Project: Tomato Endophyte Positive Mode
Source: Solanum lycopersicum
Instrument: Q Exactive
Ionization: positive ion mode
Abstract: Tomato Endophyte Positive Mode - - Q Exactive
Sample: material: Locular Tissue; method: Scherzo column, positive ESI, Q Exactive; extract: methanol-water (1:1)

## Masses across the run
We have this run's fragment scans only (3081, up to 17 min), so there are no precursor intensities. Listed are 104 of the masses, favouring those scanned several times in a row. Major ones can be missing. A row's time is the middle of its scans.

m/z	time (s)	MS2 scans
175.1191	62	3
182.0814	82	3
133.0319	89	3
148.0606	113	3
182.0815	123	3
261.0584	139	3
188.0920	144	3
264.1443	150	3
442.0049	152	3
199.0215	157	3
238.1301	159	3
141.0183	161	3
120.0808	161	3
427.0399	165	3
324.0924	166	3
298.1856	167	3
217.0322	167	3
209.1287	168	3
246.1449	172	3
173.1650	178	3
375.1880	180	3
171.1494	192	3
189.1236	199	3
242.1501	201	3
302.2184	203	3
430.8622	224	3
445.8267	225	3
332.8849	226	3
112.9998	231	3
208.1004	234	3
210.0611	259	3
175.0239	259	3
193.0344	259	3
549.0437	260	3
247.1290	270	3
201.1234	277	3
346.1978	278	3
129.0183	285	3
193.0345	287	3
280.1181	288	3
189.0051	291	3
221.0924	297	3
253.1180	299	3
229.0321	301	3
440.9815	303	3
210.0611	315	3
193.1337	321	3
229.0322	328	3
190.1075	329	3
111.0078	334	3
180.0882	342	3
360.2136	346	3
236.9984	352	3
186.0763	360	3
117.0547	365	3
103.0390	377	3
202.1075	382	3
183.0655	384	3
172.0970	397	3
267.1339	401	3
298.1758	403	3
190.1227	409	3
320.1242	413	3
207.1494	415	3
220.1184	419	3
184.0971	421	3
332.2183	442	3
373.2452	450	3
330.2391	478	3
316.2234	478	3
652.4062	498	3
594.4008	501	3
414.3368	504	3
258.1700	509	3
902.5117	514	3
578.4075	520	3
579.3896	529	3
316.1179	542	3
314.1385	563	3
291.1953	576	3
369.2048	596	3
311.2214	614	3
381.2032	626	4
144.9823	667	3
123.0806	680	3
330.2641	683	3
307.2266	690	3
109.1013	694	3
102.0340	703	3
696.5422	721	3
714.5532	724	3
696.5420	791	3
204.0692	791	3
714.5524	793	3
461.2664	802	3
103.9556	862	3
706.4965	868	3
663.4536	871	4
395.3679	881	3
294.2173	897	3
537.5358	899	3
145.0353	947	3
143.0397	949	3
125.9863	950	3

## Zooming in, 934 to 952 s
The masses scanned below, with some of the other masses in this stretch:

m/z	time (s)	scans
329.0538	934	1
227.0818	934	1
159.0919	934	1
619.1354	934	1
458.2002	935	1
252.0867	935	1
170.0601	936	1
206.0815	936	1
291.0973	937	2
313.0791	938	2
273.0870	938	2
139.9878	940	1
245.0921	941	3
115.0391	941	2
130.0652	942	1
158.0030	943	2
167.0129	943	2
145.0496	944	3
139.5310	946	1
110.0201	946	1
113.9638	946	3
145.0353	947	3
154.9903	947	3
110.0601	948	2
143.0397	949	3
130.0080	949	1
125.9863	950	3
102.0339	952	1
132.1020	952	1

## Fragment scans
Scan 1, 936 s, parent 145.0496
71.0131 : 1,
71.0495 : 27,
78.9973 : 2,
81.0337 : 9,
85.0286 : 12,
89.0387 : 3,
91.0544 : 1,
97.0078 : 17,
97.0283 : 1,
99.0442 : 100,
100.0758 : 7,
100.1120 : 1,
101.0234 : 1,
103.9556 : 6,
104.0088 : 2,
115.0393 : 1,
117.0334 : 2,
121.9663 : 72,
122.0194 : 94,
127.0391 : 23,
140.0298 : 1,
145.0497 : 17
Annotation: Ion formula C6H9O4+; adduct and structure open. A better scan would help confirm this. Much of the strong signal is not assigned to this ion.

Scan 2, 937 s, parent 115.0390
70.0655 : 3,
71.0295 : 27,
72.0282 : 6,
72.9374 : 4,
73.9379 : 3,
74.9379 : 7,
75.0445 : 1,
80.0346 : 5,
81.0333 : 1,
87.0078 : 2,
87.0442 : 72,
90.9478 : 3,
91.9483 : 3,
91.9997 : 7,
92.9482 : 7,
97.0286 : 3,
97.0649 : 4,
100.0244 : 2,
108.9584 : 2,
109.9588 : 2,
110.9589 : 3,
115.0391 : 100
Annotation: Likely formula C5H6O3 ([M+H]+, ion C5H7O3+).
Fragment ions: 115.0391 = precursor | 87.0442 = C4H7O2+

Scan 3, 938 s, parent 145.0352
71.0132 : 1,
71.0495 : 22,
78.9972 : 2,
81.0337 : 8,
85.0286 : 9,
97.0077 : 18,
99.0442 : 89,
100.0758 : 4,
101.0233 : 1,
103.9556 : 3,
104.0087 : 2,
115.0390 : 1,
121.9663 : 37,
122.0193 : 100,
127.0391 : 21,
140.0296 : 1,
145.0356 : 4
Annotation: Fragments with one fitting formula: 99.0442 C5H7O2+, 85.0286 C4H5O2+.

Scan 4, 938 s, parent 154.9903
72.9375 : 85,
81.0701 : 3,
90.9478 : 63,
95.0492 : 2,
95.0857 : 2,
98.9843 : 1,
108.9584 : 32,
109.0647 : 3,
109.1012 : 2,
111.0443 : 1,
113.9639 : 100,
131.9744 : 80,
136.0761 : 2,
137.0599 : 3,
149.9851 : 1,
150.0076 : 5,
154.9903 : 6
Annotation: Likely inorganic or metal-containing ion.

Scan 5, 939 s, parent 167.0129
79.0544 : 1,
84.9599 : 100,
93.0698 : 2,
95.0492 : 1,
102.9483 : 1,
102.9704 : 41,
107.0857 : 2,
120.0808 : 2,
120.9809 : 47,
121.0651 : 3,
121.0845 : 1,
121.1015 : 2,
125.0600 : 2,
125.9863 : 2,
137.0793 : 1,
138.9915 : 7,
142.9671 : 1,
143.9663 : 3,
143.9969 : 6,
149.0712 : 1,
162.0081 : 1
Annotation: Likely inorganic or metal-containing ion.

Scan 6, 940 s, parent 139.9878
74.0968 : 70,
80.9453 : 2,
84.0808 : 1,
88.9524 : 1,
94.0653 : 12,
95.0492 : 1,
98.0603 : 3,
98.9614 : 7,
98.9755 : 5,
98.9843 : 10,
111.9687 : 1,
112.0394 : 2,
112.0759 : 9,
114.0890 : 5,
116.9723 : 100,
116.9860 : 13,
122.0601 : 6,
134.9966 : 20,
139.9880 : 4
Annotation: Likely inorganic or metal-containing ion. A better scan would help confirm this.

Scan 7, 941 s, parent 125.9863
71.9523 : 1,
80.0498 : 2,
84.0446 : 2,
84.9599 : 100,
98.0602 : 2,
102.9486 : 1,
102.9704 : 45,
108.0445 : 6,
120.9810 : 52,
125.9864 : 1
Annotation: Likely calcium adduct ion: CaC3H4NO2+.

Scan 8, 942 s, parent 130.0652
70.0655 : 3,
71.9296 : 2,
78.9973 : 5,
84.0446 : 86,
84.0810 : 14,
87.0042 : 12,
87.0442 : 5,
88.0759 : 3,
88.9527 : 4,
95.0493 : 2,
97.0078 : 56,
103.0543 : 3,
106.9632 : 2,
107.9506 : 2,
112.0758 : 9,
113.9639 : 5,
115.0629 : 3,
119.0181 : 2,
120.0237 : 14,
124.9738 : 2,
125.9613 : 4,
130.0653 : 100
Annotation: Ion formula probably C9H8N+. The call may need more than this one scan. Much of the strong signal is not assigned to this ion.

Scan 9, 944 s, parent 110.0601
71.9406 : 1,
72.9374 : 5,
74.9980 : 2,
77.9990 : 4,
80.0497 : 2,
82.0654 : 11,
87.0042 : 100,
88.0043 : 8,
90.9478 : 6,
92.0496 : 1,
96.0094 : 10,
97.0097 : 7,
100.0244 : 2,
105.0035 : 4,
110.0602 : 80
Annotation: Ion formula C6H8NO+; adduct and structure open. A better scan would help confirm this. Much of the strong signal is not assigned to this ion.

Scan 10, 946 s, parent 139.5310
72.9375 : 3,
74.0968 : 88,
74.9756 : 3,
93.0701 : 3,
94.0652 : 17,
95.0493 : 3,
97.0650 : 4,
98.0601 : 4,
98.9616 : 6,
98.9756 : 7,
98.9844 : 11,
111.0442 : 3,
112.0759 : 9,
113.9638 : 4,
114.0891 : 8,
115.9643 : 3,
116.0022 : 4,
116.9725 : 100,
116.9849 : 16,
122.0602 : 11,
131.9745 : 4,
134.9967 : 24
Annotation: Unassigned.

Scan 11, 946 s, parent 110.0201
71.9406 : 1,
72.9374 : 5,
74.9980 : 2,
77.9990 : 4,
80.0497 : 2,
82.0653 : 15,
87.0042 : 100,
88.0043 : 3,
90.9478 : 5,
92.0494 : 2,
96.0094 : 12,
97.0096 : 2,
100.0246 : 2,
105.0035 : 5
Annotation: Likely inorganic or metal-containing ion.

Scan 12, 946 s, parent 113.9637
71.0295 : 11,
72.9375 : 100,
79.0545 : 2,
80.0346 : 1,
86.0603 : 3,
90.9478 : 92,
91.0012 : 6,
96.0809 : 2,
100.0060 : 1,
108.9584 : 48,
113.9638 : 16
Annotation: Likely iron adduct ion: FeC2H4NO+.

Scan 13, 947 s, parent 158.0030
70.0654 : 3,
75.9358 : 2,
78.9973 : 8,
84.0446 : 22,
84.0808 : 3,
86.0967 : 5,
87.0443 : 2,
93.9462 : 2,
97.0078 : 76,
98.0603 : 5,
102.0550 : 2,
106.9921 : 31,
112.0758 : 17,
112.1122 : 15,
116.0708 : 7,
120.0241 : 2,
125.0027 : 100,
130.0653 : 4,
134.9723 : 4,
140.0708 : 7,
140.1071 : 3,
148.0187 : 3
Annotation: No annotation.

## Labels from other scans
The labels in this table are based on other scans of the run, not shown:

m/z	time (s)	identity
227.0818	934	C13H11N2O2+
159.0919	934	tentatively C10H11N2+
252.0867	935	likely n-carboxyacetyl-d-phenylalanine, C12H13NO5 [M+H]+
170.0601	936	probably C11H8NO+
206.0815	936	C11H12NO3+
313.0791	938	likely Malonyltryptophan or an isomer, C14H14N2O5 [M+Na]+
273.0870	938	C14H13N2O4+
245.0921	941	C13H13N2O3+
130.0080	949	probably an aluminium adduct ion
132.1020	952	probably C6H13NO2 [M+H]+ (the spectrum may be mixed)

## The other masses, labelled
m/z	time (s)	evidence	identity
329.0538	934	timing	probably [M+K]+ of the molecule that gives 313.0791 (likely Malonyltryptophan or an isomer)
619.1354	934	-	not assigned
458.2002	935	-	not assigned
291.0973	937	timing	probably [M+H]+ of the molecule that gives 313.0791 (likely Malonyltryptophan or an isomer)
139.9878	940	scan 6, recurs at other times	probably an inorganic or metal-containing ion (perhaps background, or a peak's tail)
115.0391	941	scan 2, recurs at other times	probably C5H6O3 [M+H]+ (perhaps background, or a peak's tail)
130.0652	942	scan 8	tentatively C9H8N+ (the spectrum may be mixed)
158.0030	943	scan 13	not assigned
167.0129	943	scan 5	probably an inorganic or metal-containing ion
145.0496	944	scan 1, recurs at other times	probably C6H9O4+ (the spectrum may be mixed) (perhaps background, or a peak's tail)
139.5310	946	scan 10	not assigned
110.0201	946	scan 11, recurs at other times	probably an inorganic or metal-containing ion (perhaps background, or a peak's tail)
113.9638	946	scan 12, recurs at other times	probably an iron adduct ion (perhaps background, or a peak's tail)
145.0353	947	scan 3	not assigned
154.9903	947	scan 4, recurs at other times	probably an inorganic or metal-containing ion (perhaps background, or a peak's tail)
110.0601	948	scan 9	probably C6H8NO+ (the spectrum may be mixed)
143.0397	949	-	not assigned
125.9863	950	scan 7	probably a calcium adduct ion
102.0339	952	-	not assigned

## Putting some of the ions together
- At 938 s, 3 masses probably come from one molecule, likely Malonyltryptophan or an isomer (C14H14N2O5): 313.0791 [M+Na]+, 291.0973 [M+H]+ and 329.0538 [M+K]+.